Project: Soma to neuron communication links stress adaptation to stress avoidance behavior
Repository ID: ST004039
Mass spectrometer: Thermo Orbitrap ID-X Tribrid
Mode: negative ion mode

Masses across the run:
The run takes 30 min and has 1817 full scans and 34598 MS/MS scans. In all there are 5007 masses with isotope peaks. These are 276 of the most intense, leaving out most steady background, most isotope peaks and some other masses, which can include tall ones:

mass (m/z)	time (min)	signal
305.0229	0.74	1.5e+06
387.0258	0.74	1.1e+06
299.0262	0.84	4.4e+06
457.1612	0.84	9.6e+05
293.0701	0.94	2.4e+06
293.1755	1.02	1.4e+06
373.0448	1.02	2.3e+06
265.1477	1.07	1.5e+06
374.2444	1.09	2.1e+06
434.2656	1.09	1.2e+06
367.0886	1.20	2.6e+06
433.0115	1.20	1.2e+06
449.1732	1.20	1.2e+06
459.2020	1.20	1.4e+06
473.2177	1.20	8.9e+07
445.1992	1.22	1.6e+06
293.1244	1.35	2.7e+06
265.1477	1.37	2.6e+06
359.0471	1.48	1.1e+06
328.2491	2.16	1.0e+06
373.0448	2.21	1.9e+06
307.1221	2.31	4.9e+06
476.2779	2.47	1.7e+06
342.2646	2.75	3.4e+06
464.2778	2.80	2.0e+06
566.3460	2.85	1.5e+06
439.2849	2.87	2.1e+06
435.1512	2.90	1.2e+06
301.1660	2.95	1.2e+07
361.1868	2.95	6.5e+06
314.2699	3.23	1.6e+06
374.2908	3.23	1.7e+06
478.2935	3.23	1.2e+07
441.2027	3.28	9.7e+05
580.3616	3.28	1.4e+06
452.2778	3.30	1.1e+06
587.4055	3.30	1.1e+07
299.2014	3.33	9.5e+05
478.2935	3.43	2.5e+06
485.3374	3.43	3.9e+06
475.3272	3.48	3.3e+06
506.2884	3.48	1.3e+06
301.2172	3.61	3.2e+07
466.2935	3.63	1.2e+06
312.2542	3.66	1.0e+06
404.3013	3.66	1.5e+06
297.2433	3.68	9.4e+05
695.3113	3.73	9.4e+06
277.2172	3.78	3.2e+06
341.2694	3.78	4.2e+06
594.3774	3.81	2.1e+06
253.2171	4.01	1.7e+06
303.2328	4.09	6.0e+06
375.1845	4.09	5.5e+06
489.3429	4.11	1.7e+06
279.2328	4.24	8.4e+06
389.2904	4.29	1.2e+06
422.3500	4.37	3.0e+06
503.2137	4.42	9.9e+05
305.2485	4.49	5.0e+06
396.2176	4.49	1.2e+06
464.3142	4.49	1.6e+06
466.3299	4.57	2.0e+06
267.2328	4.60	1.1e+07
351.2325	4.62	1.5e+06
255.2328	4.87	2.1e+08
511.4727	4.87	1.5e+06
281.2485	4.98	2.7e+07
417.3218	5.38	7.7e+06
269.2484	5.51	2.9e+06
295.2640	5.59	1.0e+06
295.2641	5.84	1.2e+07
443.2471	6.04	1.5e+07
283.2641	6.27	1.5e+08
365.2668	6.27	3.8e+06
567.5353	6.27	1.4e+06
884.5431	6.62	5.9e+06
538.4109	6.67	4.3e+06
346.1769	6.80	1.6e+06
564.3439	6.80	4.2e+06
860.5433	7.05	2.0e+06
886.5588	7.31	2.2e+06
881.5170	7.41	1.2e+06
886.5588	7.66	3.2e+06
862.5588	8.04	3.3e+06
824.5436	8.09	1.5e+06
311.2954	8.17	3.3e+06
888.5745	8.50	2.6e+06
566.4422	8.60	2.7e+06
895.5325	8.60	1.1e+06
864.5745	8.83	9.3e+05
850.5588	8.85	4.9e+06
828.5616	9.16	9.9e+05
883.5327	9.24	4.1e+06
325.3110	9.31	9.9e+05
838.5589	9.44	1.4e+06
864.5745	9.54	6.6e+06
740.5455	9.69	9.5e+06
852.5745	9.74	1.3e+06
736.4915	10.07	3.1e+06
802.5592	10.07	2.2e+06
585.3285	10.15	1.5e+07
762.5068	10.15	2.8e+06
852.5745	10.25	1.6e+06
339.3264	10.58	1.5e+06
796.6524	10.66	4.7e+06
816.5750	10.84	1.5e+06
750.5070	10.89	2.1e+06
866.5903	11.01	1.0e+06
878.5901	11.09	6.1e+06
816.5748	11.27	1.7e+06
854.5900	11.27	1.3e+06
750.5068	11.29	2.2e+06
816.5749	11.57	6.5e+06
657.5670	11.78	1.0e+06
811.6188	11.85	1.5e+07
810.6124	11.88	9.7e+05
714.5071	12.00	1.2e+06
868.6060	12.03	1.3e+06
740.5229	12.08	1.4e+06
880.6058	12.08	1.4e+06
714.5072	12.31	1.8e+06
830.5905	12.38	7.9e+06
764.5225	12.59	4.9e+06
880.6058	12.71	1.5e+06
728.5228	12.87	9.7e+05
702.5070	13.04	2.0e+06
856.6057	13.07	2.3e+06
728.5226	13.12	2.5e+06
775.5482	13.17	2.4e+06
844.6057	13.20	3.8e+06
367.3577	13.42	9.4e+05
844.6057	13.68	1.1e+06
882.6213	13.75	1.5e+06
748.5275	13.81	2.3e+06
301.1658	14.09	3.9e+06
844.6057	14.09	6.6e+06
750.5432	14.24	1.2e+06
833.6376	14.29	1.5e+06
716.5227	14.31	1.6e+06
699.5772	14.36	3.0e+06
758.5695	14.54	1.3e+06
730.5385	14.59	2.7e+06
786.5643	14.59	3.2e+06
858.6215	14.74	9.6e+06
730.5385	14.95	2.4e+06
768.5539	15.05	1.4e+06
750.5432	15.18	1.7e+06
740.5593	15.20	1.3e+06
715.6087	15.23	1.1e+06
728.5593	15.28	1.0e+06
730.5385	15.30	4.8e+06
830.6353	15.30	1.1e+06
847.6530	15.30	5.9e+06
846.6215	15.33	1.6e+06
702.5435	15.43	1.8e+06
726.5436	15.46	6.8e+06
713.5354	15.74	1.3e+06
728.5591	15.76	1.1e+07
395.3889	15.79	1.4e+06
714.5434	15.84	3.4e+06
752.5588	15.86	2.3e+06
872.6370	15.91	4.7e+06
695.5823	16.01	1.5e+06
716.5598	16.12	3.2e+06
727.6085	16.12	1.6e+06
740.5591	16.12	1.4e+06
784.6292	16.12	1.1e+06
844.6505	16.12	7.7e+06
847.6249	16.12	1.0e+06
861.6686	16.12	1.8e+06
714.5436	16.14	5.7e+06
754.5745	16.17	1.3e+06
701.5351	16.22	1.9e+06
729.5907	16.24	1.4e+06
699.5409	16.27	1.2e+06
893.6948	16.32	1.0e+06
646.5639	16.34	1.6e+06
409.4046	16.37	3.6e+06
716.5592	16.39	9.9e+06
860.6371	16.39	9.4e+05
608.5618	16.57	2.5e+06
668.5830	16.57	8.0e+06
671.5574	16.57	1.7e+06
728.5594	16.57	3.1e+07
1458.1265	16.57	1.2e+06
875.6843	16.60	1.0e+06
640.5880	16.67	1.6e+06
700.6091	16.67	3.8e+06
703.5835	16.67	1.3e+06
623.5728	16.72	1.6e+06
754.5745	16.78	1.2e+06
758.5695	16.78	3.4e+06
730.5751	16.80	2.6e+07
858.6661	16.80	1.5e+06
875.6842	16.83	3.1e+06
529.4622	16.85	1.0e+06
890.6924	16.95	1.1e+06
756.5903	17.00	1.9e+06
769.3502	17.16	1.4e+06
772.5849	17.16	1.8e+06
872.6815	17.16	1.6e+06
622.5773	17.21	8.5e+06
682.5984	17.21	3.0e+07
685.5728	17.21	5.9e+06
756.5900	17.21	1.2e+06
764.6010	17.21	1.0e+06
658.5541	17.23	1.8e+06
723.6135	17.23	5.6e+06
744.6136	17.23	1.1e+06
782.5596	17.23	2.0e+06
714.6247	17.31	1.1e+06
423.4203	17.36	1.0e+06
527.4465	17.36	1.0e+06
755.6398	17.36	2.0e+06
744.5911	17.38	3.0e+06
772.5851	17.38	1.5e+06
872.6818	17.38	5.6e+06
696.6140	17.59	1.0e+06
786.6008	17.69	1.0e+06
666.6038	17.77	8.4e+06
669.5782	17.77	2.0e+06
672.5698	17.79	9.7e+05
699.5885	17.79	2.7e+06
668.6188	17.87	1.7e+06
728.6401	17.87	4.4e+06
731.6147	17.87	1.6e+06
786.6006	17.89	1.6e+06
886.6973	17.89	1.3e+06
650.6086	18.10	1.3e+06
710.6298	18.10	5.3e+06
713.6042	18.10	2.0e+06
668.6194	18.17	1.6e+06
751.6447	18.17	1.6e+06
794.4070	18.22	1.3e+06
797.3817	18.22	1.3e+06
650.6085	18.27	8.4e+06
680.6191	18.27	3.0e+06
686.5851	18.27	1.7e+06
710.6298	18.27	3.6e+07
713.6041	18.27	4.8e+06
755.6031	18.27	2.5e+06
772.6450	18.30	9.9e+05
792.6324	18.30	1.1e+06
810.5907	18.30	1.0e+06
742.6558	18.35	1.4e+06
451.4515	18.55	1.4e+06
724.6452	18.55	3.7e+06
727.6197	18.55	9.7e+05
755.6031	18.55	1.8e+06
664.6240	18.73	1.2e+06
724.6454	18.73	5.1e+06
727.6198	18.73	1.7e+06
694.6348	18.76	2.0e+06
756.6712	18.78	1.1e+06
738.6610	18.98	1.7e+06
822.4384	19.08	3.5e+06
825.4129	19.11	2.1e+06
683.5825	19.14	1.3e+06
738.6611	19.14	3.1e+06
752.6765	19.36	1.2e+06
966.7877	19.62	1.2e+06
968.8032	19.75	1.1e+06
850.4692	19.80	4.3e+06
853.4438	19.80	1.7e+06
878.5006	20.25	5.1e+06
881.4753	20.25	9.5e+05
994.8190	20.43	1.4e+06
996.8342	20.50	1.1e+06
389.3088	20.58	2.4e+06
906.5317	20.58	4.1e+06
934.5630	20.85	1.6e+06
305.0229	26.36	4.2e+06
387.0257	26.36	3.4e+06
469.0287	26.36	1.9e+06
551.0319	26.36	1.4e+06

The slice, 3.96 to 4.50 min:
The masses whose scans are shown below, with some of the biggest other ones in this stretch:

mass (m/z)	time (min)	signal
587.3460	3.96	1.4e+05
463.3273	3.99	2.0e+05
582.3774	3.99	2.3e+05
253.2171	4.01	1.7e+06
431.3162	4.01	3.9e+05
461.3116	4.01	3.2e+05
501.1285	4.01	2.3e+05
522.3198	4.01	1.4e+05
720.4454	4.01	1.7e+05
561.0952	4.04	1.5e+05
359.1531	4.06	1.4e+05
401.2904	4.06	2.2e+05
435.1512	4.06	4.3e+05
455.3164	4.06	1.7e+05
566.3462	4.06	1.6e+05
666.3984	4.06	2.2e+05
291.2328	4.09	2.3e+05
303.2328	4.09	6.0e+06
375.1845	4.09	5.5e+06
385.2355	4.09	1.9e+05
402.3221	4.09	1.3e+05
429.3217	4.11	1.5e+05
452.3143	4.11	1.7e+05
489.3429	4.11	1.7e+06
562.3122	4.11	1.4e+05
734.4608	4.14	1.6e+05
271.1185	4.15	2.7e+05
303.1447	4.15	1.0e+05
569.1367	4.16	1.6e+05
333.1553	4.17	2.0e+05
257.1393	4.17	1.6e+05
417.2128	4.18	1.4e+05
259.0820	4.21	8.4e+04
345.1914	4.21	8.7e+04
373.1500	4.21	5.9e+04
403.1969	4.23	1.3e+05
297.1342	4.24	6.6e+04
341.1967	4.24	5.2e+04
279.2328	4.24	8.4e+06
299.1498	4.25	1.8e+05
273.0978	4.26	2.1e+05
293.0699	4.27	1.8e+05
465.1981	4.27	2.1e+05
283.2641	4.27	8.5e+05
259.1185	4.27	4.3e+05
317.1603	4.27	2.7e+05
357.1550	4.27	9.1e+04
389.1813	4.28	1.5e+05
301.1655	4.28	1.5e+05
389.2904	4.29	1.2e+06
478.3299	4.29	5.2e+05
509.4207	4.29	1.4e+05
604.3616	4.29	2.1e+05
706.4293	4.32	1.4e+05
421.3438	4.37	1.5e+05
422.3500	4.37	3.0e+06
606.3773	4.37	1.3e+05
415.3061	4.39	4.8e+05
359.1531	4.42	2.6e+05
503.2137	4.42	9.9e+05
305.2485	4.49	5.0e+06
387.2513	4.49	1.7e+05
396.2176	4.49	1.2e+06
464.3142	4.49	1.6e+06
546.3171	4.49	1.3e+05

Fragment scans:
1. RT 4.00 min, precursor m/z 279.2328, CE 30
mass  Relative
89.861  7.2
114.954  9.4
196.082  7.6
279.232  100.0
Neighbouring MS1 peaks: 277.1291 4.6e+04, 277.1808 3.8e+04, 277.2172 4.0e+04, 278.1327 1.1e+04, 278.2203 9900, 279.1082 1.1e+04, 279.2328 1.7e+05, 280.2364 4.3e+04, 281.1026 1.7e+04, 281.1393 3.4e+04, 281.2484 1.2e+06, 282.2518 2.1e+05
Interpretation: Best ion formula, uncertain: C18H31O2-. A better scan would help confirm this.

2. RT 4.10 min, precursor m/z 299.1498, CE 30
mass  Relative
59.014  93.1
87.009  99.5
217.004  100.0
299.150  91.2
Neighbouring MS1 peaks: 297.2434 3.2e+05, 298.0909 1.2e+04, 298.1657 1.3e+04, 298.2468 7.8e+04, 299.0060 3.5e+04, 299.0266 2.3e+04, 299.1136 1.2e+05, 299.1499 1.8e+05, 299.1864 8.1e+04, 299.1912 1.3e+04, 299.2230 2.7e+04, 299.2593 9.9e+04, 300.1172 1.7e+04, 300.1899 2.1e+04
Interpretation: Best ion formula, uncertain: C15H23O6-. A better scan would help confirm this. The spectrum may be mixed.
Peaks:
299.150 = C15H23O6- (precursor)
87.009 = C3H3O3-
59.014 = C2H3O2-

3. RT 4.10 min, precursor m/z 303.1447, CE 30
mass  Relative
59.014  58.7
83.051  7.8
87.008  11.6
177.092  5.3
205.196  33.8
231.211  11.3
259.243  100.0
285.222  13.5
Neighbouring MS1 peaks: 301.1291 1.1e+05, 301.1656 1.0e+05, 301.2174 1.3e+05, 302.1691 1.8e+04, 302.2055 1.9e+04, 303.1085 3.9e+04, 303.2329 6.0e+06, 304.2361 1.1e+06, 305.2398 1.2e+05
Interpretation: Best ion formula, uncertain: C14H23O7-. A better scan would help confirm this. The spectrum may be mixed.

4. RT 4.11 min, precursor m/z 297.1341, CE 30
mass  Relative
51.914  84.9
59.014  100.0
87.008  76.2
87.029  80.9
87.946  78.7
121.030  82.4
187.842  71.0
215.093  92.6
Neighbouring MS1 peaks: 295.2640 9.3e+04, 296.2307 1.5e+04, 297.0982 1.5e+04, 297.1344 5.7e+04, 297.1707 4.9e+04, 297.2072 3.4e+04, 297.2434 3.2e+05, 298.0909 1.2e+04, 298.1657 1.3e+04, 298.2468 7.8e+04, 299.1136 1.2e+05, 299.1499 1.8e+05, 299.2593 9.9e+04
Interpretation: Best ion formula, uncertain: C15H21O6-. A better scan would help confirm this. The spectrum may be mixed.

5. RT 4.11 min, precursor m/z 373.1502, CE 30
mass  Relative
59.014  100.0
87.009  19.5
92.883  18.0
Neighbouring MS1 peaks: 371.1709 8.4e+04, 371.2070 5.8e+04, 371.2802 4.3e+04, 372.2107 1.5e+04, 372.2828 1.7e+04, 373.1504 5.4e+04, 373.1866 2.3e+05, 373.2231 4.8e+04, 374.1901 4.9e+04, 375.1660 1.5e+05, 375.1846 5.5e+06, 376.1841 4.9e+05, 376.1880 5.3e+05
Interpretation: Best ion formula, uncertain: C17H25O9-. The spectrum may be mixed.
Peaks:
87.009 = C3H3O3-
59.014 = C2H3O2-

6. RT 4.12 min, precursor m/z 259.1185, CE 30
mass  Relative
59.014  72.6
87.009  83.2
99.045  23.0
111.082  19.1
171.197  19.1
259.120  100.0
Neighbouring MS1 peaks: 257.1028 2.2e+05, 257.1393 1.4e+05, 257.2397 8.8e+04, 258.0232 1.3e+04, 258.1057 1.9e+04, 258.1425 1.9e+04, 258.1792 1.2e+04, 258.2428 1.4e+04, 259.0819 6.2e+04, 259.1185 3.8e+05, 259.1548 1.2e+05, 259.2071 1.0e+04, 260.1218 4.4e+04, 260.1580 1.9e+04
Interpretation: Ion formula C12H19O6-; adduct and structure open.
Peaks:
259.120 = C12H19O6- (precursor)
111.082 = C7H11O-
99.045 = C5H7O2-
87.009 = C3H3O3-
59.014 = C2H3O2-
Chance of each structure for C12H20O6 [M-H]-:
8-[(2S,4S)-2,4-dihydroxy-3-oxooxolan-2-yl]octanoic acid, O=C(O)CCCCCCCC1(O)OCC(O)C1=O 0.09
CC(=O)OCCCC(O)CC1CC(O)CC(=O)O1 0.06
something else 0.85

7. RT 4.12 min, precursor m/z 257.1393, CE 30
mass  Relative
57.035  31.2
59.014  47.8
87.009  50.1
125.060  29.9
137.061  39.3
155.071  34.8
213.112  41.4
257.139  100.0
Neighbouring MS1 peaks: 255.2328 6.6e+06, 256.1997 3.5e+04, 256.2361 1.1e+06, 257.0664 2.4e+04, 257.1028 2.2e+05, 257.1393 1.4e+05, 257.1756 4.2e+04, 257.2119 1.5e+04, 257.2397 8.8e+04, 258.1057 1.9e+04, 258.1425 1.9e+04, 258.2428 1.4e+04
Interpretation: Ion formula C13H21O5-; adduct and structure open.
Peaks:
257.139 = C13H21O5- (precursor)
155.071 = C8H11O3-
137.061 = C8H9O2-
125.060 = C7H9O2-
87.009 = C3H3O3-
59.014 = C2H3O2-
57.035 = C3H5O-

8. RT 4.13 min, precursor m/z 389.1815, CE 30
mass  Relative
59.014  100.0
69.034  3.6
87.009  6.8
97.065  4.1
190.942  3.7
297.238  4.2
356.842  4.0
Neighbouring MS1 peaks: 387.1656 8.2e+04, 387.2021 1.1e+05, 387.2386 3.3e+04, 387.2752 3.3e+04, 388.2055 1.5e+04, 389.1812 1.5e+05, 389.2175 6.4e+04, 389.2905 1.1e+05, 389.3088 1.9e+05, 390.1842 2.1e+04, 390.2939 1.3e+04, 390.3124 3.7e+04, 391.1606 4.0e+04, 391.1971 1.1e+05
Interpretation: Ion formula C18H29O9-; adduct and structure open.
Peaks:
87.009 = C3H3O3-
59.014 = C2H3O2-

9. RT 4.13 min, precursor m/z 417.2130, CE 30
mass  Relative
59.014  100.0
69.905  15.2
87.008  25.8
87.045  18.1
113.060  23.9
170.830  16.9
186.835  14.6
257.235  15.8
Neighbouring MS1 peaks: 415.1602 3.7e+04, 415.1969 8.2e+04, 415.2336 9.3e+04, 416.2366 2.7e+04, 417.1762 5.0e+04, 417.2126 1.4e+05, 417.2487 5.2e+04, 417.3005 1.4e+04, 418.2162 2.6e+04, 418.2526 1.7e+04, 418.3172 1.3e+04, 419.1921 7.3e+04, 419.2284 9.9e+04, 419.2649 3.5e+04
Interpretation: Ion formula C20H33O9-; adduct and structure open.
Peaks:
113.060 = C6H9O2-
87.045 = C4H7O2-
87.008 = C3H3O3-
59.014 = C2H3O2-

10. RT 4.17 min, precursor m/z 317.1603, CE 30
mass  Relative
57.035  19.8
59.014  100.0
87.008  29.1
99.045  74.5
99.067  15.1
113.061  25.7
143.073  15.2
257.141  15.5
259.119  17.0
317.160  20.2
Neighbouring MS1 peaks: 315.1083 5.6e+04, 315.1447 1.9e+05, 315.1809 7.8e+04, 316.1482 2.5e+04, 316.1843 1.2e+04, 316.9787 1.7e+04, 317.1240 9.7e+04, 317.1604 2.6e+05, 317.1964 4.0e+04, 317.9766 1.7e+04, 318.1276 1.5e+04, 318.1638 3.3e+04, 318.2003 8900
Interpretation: Ion formula C15H25O7-; adduct and structure open.
Peaks:
317.160 = C15H25O7- (precursor)
259.119 = C12H19O6- (loss of C3H6O)
113.061 = C6H9O2-
99.045 = C5H7O2-
87.008 = C3H3O3-
59.014 = C2H3O2-
57.035 = C3H5O-

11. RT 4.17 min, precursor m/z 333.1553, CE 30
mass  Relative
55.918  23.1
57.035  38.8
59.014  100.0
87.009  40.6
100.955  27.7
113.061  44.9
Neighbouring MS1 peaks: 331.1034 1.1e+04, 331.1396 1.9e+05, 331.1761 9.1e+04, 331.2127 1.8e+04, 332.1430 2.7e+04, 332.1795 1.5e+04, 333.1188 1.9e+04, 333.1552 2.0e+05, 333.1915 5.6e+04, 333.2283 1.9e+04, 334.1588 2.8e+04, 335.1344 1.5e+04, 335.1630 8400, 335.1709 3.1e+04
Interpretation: Ion formula C15H25O8-; adduct and structure open.
Peaks:
113.061 = C6H9O2-
87.009 = C3H3O3-
59.014 = C2H3O2-
57.035 = C3H5O-

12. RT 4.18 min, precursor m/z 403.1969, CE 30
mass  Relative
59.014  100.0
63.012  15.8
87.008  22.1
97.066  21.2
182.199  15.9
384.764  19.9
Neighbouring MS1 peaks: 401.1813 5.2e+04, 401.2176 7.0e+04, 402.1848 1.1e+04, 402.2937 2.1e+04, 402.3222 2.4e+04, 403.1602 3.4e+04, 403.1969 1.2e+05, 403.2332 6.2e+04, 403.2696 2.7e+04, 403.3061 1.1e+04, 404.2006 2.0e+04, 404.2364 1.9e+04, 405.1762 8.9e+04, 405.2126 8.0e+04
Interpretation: Ion formula C19H31O9-; adduct and structure open.
Peaks:
97.066 = C6H9O-
87.008 = C3H3O3-
59.014 = C2H3O2-

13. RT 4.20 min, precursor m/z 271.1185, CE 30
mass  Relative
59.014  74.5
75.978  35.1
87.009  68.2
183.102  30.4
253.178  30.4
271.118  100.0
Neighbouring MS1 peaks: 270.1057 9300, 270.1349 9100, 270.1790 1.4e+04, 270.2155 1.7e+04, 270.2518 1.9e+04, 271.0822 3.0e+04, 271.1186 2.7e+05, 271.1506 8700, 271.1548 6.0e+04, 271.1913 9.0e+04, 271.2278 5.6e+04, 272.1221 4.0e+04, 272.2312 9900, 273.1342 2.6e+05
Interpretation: Ion formula C13H19O6-; adduct and structure open.
Peaks:
271.118 = C13H19O6- (precursor)
183.102 = C10H15O3- (loss of C3H4O3)
87.009 = C3H3O3-
59.014 = C2H3O2-

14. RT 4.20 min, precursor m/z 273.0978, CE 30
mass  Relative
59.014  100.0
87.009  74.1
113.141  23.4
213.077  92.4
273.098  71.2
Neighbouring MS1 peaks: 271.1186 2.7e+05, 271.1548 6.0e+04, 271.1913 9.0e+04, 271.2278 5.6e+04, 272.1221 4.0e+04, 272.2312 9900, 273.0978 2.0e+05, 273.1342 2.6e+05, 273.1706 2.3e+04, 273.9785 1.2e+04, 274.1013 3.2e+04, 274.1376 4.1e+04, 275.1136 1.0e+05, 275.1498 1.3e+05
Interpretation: Ion formula C12H17O7-; adduct and structure open.
Peaks:
273.098 = C12H17O7- (precursor)
213.077 = C10H13O5- (loss of C2H4O2)
87.009 = C3H3O3-
59.014 = C2H3O2-

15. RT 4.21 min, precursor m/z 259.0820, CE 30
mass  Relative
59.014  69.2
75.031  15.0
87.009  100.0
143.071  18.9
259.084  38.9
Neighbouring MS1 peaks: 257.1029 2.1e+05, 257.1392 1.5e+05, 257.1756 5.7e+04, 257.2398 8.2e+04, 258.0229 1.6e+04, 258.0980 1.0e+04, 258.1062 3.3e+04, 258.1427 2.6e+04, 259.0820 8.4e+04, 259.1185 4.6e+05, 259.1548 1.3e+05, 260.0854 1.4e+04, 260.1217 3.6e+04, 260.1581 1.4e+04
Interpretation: Ion formula C11H15O7-; adduct and structure open.
Peaks:
259.084 = C11H15O7- (precursor)
143.071 = C7H11O3-
87.009 = C3H3O3-
59.014 = C2H3O2-

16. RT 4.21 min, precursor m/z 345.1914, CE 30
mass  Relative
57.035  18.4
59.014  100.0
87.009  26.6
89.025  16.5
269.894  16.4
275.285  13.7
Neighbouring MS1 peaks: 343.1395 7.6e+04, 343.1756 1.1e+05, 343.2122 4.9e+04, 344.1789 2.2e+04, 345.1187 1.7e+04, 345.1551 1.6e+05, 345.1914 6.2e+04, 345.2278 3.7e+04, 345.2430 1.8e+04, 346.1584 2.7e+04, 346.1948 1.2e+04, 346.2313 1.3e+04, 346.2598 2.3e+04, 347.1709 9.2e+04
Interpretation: Ion formula C17H29O7-; adduct and structure open.
Peaks:
89.025 = C3H5O3-
87.009 = C3H3O3-
59.014 = C2H3O2-
57.035 = C3H5O-

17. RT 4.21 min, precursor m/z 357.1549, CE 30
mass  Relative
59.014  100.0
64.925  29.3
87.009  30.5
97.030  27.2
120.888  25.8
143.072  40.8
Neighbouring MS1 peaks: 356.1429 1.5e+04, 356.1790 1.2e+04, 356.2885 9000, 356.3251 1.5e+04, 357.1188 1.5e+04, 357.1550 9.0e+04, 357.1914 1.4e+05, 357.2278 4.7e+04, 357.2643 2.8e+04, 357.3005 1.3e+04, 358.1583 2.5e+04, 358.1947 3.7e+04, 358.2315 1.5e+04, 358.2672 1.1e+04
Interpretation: Ion formula C17H25O8-; adduct and structure open.
Peaks:
143.072 = C7H11O3-
97.030 = C5H5O2-
87.009 = C3H3O3-
59.014 = C2H3O2-

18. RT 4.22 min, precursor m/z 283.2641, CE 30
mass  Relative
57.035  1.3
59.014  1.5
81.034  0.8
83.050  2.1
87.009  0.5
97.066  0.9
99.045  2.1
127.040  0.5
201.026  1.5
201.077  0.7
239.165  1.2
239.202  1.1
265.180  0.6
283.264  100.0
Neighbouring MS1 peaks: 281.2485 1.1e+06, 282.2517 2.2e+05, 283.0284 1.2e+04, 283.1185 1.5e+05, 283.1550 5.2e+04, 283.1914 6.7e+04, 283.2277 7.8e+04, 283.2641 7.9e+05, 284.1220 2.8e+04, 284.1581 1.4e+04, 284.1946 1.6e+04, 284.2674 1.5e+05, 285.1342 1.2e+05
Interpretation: Ion C18H35O2-, likely [M-H]- of C18H36O2; structure open.
Peaks:
283.264 = C18H35O2- (precursor)
239.202 = C15H27O2- (loss of C3H8)
99.045 = C5H7O2-
97.066 = C6H9O-
83.050 = C5H7O-
81.034 = C5H5O-
59.014 = C2H3O2-
57.035 = C3H5O-

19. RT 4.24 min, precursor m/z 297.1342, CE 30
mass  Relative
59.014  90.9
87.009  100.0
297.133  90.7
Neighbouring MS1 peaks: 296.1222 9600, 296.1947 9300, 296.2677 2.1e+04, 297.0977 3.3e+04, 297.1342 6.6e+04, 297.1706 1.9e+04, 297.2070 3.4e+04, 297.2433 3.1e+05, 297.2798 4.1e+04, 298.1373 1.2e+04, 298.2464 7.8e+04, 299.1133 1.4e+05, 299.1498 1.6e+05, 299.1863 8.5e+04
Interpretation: Ion formula C15H21O6-; adduct and structure open. This ion alone may not settle the call.
Peaks:
297.133 = C15H21O6- (precursor)
87.009 = C3H3O3-
59.014 = C2H3O2-

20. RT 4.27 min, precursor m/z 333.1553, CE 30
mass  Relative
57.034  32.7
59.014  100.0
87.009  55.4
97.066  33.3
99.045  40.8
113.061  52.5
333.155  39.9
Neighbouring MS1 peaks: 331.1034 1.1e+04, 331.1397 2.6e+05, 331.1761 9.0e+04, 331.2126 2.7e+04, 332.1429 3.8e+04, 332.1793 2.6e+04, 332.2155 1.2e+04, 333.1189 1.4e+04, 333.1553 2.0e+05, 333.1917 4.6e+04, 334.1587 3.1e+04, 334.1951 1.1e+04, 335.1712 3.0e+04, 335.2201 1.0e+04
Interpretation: Ion formula C15H25O8-; adduct and structure open.
Peaks:
333.155 = C15H25O8- (precursor)
113.061 = C6H9O2-
99.045 = C5H7O2-
97.066 = C6H9O-
87.009 = C3H3O3-
59.014 = C2H3O2-
57.034 = C3H5O-

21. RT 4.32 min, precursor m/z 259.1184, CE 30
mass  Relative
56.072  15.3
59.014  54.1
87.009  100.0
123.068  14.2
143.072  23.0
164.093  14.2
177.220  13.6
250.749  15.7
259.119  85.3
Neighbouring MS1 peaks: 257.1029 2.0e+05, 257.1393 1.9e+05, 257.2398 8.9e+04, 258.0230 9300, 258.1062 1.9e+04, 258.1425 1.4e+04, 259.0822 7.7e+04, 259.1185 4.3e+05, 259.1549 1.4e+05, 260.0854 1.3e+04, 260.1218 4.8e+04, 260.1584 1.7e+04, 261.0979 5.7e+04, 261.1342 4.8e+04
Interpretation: Ion formula C12H19O6-; adduct and structure open.
Peaks:
259.119 = C12H19O6- (precursor)
143.072 = C7H11O3-
87.009 = C3H3O3-
59.014 = C2H3O2-

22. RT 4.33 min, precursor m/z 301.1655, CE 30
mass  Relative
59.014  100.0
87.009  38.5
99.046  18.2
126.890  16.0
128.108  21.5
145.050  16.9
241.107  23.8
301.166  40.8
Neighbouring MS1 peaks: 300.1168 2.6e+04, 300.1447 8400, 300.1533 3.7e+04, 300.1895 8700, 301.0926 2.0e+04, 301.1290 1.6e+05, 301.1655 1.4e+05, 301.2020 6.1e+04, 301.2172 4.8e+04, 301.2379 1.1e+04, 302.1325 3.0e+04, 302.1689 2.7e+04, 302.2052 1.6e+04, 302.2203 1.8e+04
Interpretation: Ion formula C15H25O6-; adduct and structure open.
Peaks:
301.166 = C15H25O6- (precursor)
145.050 = C6H9O4-
99.046 = C5H7O2-
87.009 = C3H3O3-
59.014 = C2H3O2-

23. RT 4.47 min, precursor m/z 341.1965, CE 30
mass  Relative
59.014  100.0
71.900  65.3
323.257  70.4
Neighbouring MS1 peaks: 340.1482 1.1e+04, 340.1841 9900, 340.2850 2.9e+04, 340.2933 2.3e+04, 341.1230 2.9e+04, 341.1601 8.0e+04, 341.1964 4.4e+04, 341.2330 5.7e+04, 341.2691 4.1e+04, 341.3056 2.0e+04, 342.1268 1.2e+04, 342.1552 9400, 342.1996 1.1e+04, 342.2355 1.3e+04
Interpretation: Best ion formula, uncertain: C18H29O6-. The spectrum may be mixed.

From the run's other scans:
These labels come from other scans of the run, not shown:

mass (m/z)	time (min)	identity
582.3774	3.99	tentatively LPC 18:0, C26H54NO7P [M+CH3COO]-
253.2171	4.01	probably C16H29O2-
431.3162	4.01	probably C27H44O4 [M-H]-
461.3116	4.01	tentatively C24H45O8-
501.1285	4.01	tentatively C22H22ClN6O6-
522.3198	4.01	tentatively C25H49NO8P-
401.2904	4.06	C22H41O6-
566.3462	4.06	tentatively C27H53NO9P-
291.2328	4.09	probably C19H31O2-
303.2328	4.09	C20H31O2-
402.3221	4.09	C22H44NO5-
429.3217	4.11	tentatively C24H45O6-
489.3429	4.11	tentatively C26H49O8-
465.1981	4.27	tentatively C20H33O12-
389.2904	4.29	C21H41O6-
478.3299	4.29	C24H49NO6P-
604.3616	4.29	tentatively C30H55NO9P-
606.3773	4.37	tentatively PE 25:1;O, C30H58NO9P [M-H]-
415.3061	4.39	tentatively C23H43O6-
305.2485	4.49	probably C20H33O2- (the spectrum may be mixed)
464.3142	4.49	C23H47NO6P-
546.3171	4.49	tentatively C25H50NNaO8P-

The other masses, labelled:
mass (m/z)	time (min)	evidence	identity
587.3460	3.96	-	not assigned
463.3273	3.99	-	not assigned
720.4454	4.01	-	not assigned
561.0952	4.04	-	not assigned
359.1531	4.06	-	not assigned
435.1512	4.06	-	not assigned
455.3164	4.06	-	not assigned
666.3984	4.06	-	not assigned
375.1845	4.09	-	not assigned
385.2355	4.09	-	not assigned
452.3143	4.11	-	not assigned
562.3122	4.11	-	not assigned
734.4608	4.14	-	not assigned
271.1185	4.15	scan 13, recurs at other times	C13H19O6- (perhaps background, or a peak's tail)
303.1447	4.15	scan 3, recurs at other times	tentatively C14H23O7- (the spectrum may be mixed) (perhaps background, or a peak's tail)
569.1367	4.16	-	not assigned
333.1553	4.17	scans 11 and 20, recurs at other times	C15H25O8- (perhaps background, or a peak's tail)
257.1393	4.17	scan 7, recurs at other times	C13H21O5- (perhaps background, or a peak's tail)
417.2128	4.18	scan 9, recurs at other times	C20H33O9- (perhaps background, or a peak's tail)
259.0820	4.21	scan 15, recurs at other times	C11H15O7- (perhaps background, or a peak's tail)
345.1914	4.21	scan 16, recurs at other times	C17H29O7- (perhaps background, or a peak's tail)
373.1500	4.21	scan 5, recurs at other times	tentatively C17H25O9- (the spectrum may be mixed) (perhaps background, or a peak's tail)
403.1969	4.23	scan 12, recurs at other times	C19H31O9- (perhaps background, or a peak's tail)
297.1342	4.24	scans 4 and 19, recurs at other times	tentatively C15H21O6- (the spectrum may be mixed) (perhaps background, or a peak's tail)
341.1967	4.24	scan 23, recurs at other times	tentatively C18H29O6- (the spectrum may be mixed) (perhaps background, or a peak's tail)
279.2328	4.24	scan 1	tentatively C18H31O2-
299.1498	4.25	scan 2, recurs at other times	tentatively C15H23O6- (the spectrum may be mixed) (perhaps background, or a peak's tail)
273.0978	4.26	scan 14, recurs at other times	C12H17O7- (perhaps background, or a peak's tail)
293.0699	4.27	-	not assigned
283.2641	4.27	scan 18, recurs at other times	probably C18H36O2 [M-H]- (perhaps background, or a peak's tail)
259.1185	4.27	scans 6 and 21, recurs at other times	C12H19O6- (perhaps background, or a peak's tail)
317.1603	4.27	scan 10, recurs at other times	C15H25O7- (perhaps background, or a peak's tail)
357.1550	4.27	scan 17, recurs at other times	C17H25O8- (perhaps background, or a peak's tail)
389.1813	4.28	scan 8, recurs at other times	C18H29O9- (perhaps background, or a peak's tail)
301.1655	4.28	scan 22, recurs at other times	C15H25O6- (perhaps background, or a peak's tail)
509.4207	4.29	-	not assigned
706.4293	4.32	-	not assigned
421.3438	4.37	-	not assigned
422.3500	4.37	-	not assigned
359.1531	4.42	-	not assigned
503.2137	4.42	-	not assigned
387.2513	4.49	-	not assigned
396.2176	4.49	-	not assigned